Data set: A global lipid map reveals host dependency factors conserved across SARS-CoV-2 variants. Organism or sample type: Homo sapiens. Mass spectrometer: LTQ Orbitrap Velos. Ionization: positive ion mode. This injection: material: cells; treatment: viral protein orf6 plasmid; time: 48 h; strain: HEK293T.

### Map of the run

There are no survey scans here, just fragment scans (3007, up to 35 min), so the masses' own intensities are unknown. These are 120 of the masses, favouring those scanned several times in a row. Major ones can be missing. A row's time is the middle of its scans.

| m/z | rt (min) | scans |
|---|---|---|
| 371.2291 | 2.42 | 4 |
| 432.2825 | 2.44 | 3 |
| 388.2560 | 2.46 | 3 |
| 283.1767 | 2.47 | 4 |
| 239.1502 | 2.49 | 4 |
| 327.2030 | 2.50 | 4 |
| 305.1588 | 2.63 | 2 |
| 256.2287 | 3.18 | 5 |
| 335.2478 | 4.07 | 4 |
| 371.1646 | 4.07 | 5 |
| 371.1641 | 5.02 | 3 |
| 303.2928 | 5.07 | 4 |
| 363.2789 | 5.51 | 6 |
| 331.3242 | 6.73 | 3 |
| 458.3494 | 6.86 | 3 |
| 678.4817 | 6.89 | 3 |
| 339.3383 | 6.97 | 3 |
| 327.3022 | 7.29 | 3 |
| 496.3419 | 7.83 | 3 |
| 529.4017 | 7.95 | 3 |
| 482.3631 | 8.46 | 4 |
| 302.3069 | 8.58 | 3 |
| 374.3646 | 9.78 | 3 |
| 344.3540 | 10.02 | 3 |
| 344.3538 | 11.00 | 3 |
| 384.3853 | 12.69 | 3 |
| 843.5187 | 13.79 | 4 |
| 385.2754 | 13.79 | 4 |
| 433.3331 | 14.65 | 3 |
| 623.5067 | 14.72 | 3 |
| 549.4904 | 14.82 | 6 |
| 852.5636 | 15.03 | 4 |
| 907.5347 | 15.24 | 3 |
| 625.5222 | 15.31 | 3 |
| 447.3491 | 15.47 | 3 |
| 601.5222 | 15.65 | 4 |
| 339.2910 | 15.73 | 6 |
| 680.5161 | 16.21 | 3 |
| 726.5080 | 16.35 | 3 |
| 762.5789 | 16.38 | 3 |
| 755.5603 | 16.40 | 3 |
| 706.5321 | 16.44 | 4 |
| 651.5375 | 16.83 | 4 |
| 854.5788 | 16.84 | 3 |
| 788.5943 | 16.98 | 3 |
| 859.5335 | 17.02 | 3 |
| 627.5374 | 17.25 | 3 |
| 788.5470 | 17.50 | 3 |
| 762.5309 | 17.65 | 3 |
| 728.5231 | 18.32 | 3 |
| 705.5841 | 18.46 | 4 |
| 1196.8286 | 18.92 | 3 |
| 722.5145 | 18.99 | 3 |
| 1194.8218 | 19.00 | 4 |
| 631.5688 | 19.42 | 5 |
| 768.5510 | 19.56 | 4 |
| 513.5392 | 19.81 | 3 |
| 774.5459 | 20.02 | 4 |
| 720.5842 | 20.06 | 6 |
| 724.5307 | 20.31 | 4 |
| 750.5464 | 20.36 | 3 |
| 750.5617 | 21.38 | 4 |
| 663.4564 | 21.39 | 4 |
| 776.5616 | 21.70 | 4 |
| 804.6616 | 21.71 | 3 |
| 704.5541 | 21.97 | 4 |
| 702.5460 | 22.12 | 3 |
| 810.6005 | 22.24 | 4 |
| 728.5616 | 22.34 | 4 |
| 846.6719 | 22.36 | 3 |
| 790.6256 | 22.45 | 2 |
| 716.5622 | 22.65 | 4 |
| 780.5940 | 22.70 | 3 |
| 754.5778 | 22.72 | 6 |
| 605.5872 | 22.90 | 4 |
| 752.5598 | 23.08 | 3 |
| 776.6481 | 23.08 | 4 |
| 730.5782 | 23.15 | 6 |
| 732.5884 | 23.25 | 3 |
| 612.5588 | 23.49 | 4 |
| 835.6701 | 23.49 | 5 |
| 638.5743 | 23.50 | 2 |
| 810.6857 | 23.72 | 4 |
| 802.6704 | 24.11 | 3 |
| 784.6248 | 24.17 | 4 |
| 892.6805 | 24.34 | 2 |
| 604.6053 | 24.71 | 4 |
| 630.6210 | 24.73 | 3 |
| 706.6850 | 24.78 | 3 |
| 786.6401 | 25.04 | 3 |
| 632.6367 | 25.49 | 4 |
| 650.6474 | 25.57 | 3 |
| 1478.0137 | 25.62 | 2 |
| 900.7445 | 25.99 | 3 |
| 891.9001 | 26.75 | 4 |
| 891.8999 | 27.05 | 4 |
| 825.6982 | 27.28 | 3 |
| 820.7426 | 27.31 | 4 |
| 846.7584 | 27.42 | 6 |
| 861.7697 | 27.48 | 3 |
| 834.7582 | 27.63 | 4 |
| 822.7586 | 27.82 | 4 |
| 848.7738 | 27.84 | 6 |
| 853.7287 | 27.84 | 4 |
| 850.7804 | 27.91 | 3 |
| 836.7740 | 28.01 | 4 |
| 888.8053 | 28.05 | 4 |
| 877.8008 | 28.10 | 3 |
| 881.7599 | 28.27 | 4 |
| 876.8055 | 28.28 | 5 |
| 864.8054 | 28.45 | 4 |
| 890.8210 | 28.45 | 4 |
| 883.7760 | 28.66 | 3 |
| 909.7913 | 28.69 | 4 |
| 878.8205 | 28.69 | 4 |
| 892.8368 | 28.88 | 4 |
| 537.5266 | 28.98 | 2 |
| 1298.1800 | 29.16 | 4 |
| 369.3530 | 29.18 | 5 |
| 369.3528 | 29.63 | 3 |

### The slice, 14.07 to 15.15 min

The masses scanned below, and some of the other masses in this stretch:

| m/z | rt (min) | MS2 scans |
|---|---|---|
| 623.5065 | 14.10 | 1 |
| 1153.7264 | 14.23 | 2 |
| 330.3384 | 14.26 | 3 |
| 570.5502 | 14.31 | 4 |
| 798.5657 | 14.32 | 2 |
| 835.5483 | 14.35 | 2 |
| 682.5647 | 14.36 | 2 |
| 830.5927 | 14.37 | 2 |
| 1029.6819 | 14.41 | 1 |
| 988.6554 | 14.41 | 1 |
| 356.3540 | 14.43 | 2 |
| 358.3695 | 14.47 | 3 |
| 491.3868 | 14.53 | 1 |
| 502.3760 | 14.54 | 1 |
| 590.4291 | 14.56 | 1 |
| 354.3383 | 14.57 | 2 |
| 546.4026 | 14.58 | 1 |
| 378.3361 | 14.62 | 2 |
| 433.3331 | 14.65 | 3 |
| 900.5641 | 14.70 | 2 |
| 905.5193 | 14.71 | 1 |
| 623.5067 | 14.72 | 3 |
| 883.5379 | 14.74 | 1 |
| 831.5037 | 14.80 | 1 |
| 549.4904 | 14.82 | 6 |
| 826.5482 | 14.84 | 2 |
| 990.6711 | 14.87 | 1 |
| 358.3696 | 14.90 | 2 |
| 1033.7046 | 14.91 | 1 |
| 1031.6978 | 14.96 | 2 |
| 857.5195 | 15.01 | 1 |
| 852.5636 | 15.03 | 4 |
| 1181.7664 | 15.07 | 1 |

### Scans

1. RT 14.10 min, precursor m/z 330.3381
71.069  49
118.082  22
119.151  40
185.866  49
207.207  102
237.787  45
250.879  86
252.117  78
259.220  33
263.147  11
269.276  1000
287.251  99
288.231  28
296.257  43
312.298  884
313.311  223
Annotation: Composition C20H44NO2+; not identified further. Some main peaks are unassigned, so the spectrum may be mixed.

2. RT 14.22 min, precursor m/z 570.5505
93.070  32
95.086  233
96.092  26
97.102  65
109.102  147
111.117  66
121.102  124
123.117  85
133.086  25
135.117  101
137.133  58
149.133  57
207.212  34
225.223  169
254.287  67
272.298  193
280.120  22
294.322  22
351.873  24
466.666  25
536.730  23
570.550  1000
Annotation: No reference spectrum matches. No confident formula. Small ions: 149.133 C11H17+, 137.133 C10H17+, 135.117 C10H15+, 133.086 C6H13O3+, 123.117 C9H15+, 121.102 C9H13+, 111.117 C8H15+, 109.102 C8H13+, 97.102 C7H13+, 95.086 C7H11+, 93.070 C7H9+.

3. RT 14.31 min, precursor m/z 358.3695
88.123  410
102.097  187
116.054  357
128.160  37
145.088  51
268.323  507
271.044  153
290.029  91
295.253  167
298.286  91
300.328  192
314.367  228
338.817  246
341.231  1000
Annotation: Composition C22H48NO2+; not identified further. Some main peaks are unassigned, so the spectrum may be mixed.

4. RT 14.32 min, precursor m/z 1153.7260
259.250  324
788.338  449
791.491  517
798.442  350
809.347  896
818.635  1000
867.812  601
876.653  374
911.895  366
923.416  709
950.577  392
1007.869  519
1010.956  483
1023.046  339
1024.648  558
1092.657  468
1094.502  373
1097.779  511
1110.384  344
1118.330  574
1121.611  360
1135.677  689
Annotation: Best ion formula, uncertain: C57H105N2O21+. Another ion of the same compound would help confirm this.

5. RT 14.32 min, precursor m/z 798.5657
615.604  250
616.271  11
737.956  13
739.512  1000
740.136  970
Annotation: Best ion formula, uncertain: C42H82NNaO9P+. A better scan would help confirm this.

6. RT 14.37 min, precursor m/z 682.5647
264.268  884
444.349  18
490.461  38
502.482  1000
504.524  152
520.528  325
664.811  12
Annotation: Composition C40H76NO7+; not identified further. A better scan would help confirm this.

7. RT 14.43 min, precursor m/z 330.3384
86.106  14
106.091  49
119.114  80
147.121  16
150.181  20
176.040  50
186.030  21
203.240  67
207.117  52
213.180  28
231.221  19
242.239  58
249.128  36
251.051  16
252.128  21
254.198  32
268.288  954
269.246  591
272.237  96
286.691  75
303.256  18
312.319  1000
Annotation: Best ion formula, uncertain: C20H44NO2+. A better scan would help confirm this. Some main peaks are unassigned, so the spectrum may be mixed.

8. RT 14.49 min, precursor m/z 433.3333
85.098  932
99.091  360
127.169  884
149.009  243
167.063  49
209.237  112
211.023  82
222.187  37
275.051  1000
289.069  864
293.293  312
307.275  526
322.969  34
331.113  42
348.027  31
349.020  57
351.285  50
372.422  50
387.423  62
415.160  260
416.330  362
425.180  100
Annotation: Best ion formula, uncertain: C27H45O4+. A better scan would help confirm this. Some main peaks are unassigned, so the spectrum may be mixed.

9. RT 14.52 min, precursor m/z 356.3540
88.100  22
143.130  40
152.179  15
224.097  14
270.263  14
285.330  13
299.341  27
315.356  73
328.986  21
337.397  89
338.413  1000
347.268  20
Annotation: Best ion formula, uncertain: C22H46NO2+. Some main peaks are unassigned, so the spectrum may be mixed.

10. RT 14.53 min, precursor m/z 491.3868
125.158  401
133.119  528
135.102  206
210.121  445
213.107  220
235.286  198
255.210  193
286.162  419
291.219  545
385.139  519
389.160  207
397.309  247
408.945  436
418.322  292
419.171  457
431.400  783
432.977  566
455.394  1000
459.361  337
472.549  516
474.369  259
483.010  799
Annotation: Composition C29H51N2O4+; not identified further. A better scan would help confirm this. Some main peaks are unassigned, so the spectrum may be mixed.

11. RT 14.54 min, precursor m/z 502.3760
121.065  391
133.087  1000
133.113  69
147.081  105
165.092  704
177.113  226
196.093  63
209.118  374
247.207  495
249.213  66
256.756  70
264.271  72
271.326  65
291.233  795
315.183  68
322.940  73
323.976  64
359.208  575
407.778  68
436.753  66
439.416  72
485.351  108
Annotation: [M+NH4]+ of C27H48O7; a weak lead is CCCCCCCCCc1ccc(OCCOCCOCCOCCOCCOCCO)cc1 or something close to it.
Candidates for C27H48O7 [M+NH4]+, with the chance of each:
CCCCCCCCCc1ccc(OCCOCCOCCOCCOCCOCCO)cc1, p=0.37
CCCCCCC(C)(C)c1ccc(OCCOCCOCCOCCOCCOCCO)cc1, p=0.29
CCC(C)CCC(CC)c1ccc(OCCOCCOCCOCCOCCOCCO)cc1, p=0.04
none of these, p=0.30
Annotated peaks:
485.351: C27H49O7+ loss of NH3
359.208: C18H31O7+
247.207: C17H27O+
209.118: C12H17O3+
165.092: C10H13O2+
147.081: C10H11O+
121.065: C8H9O+

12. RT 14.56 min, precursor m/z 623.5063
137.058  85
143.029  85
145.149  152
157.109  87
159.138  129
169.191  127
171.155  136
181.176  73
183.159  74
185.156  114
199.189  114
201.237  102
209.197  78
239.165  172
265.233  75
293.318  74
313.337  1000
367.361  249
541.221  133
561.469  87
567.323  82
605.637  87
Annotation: Composition C41H67O4+; not identified further. A better scan would help confirm this. Some main peaks are unassigned, so the spectrum may be mixed.

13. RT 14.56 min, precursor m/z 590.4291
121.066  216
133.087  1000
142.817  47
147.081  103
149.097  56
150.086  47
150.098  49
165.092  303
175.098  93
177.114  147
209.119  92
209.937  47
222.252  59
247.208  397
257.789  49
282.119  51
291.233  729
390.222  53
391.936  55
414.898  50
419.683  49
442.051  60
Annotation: [M+NH4]+ of C31H56O9; a weak lead is CCCCCCCCCc1ccc(OCCOCCOCCOCCOCCOCCOCCOCCO)cc1 or something close to it.
Candidates for C31H56O9 [M+NH4]+, with the chance of each:
CCCCCCCCCc1ccc(OCCOCCOCCOCCOCCOCCOCCOCCO)cc1, p=0.33
CCC(C)CCC(CC)c1ccc(OCCOCCOCCOCCOCCOCCOCCOCCO)cc1, p=0.04
CCCCCCC(C)(C)c1ccc(OCCOCCOCCOCCOCCOCCOCCOCCO)cc1, p=0.04
CCCCC(CCCC)c1ccc(OCCOCCOCCOCCOCCOCCOCCOCCO)cc1, p=0.03
none of these, p=0.56
Annotated peaks:
291.233: C19H31O2+
247.208: C17H27O+
209.119: C12H17O3+
175.098: C8H15O4+
165.092: C10H13O2+
149.097: C10H13O+
147.081: C10H11O+
121.066: C8H9O+

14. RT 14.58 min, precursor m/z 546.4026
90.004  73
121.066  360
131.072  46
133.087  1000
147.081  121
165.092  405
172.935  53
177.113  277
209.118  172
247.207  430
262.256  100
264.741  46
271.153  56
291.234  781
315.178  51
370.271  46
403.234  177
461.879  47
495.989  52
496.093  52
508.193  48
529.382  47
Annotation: [M+NH4]+ of C29H52O8; a weak lead is CCCCCCCCCc1ccc(OCCOCCOCCOCCOCCOCCOCCO)cc1 or something close to it.
Candidates for C29H52O8 [M+NH4]+, with the chance of each:
CCCCCCCCCc1ccc(OCCOCCOCCOCCOCCOCCOCCO)cc1, p=0.21
CCCCCCC(C)(C)c1ccc(OCCOCCOCCOCCOCCOCCOCCO)cc1, p=0.17
none of these, p=0.62
Annotated peaks:
403.234: C20H35O8+
291.234: C19H31O2+
247.207: C17H27O+
209.118: C12H17O3+
165.092: C10H13O2+
147.081: C10H11O+
131.072: C6H11O3+
121.066: C8H9O+

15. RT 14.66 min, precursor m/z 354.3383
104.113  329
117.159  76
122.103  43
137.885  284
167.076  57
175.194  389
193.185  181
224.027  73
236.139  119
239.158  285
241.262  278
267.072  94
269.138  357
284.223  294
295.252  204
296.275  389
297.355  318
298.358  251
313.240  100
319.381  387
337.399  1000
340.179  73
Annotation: Composition C22H44NO2+; not identified further. A better scan would help confirm this. Some main peaks are unassigned, so the spectrum may be mixed.

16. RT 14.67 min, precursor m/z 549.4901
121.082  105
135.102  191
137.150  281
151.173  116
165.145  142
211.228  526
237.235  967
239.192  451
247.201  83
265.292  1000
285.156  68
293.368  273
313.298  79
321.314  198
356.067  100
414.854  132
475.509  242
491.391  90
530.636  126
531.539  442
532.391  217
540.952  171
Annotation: Composition C35H65O4+; not identified further. A better scan would help confirm this. Some main peaks are unassigned, so the spectrum may be mixed.

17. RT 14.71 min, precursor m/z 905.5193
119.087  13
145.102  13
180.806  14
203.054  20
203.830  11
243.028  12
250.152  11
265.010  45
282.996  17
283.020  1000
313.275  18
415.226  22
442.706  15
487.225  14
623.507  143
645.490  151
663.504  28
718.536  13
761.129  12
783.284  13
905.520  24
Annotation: Lipid PI 38:6 (C47H79O13P, [M+Na]+); chains and positions are not fixed.
Annotated peaks:
905.520: C47H79NaO13P+ (precursor)
623.507: C41H67O4+
283.020: C6H13NaO9P+
265.010: C6H11NaO8P+

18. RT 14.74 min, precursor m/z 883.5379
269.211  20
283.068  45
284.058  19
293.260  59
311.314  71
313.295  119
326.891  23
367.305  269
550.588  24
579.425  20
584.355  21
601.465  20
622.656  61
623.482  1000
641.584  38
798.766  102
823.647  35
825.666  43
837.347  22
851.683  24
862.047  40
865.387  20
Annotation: Comes out with scan 17, and together they fit one molecule, C47H79O13P, as [M+Na]+ there and [M+H]+ here. Probably PI 38:6, C47H79O13P, as [M+H]+. A better scan would help confirm this.
Annotated peaks:
623.482: C37H68O5P+

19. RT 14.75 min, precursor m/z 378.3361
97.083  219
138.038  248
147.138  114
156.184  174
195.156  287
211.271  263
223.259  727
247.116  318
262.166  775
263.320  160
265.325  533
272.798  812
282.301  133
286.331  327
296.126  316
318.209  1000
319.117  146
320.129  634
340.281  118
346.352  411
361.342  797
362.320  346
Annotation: Best ion formula, uncertain: C22H45NNaO2+. Another ion of the same compound would help confirm this. Some main peaks are unassigned, so the spectrum may be mixed.

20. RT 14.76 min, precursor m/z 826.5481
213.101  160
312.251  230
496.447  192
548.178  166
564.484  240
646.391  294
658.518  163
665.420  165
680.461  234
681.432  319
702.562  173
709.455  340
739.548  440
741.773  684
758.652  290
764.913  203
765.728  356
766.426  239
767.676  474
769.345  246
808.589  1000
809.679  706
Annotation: Best ion formula, uncertain: C41H81NO13P+. Another ion of the same compound would help confirm this.

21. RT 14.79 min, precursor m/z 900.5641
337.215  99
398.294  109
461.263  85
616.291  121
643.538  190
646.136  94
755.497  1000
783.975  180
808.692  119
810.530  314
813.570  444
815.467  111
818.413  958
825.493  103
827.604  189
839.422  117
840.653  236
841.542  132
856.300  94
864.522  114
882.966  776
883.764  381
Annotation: Comes out with scan 17, and together they fit one molecule, C47H79O13P, as [M+Na]+ there and [M+NH4]+ here. The ion is then C47H83NO13P+.

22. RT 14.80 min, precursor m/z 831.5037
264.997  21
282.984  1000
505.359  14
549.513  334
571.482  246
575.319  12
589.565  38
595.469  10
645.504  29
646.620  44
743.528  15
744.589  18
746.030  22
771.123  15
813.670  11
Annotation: Probably PI 32:1, C41H77O13P, as [M+Na]+. A better scan would help confirm this.
Annotated peaks:
282.984: C5H9NaO10P+

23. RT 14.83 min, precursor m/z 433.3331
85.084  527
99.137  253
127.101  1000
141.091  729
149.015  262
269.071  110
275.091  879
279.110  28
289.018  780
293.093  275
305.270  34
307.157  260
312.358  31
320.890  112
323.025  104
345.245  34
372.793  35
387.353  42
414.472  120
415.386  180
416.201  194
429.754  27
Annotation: Best ion formula, uncertain: C27H45O4+. Some main peaks are unassigned, so the spectrum may be mixed.

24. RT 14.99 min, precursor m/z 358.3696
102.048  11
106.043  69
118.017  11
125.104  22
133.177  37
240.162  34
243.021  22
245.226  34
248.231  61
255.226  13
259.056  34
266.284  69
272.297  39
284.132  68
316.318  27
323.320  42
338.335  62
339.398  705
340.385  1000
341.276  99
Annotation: Best ion formula, uncertain: C22H48NO2+.

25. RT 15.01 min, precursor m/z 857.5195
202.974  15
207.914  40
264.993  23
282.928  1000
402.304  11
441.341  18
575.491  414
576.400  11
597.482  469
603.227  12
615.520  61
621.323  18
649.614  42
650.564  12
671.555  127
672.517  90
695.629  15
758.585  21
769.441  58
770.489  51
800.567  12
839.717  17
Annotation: Best ion formula, uncertain: C43H79NaO13P+. A better scan would help confirm this.
Annotated peaks:
575.491: C33H67O7+

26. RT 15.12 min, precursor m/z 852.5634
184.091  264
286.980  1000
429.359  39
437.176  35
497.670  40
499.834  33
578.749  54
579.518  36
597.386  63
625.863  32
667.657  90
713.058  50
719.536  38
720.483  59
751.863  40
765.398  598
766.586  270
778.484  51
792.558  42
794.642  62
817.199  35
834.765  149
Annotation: Best ion formula, uncertain: C43H83NO13P+. Another ion of the same compound would help confirm this.

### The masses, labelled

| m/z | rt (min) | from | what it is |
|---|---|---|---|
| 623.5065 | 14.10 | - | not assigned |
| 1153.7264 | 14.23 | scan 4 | tentatively C57H105N2O21+ |
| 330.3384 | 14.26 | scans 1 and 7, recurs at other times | probably C20H44NO2+ (the spectrum may be mixed) (perhaps background, or a peak's tail) |
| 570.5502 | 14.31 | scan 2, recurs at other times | not assigned (perhaps background, or a peak's tail) |
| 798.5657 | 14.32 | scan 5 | tentatively C42H82NNaO9P+ |
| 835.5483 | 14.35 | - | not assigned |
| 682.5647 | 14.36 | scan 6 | probably C40H76NO7+ |
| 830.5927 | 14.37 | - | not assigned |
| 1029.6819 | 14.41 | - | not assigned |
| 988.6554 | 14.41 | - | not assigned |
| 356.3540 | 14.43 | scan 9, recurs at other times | tentatively C22H46NO2+ (the spectrum may be mixed) (perhaps background, or a peak's tail) |
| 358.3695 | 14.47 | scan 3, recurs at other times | probably C22H48NO2+ (the spectrum may be mixed) (perhaps background, or a peak's tail) |
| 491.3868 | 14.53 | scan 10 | probably C29H51N2O4+ (the spectrum may be mixed) |
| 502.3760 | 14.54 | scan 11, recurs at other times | tentatively CCCCCCCCCc1ccc(OCCOCCOCCOCCOCCOCCO)cc1 or an isomer, C27H48O7 [M+NH4]+, usually a lab contaminant (perhaps background, or a peak's tail) |
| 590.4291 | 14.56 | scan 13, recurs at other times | tentatively CCCCCCCCCc1ccc(OCCOCCOCCOCCOCCOCCOCCOCCO)cc1 or an isomer, C31H56O9 [M+NH4]+, usually a lab contaminant (perhaps background, or a peak's tail) |
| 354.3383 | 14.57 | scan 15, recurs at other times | probably C22H44NO2+ (the spectrum may be mixed) (perhaps background, or a peak's tail) |
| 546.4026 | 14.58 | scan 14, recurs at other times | tentatively CCCCCCCCCc1ccc(OCCOCCOCCOCCOCCOCCOCCO)cc1 or an isomer, C29H52O8 [M+NH4]+, usually a lab contaminant (perhaps background, or a peak's tail) |
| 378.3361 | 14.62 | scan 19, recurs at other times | tentatively C22H45NNaO2+ (the spectrum may be mixed) (perhaps background, or a peak's tail) |
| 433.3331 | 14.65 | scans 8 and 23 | tentatively C27H45O4+ (the spectrum may be mixed) |
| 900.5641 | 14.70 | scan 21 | tentatively C47H83NO13P+ (the spectrum may be mixed) |
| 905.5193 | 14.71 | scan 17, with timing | probably [M+Na]+ of the molecule that gives 883.5379 (likely PI 38:6) |
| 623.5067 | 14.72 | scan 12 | probably C41H67O4+ (the spectrum may be mixed) |
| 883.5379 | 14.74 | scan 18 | likely PI 38:6, C47H79O13P [M+H]+ |
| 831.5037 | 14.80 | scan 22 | likely PI 32:1, C41H77O13P [M+Na]+ |
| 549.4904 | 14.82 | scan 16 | probably C35H65O4+ (the spectrum may be mixed) |
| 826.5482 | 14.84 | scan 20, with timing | probably [M+NH4]+ of the molecule that gives 831.5037 (likely PI 32:1) |
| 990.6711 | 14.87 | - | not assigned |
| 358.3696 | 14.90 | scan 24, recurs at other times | tentatively C22H48NO2+ (perhaps background, or a peak's tail) |
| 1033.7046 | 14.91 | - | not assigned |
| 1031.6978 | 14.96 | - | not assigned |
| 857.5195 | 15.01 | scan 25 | tentatively C43H79NaO13P+ |
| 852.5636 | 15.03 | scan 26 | tentatively C43H83NO13P+ |
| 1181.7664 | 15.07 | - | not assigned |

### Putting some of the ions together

- At 14.74 min, 2 masses probably come from one molecule, likely PI 38:6 (C47H79O13P): 883.5379 [M+H]+ and 905.5193 [M+Na]+.
- At 14.80 min, 2 masses probably come from one molecule, likely PI 32:1 (C41H77O13P): 831.5037 [M+Na]+ and 826.5482 [M+NH4]+.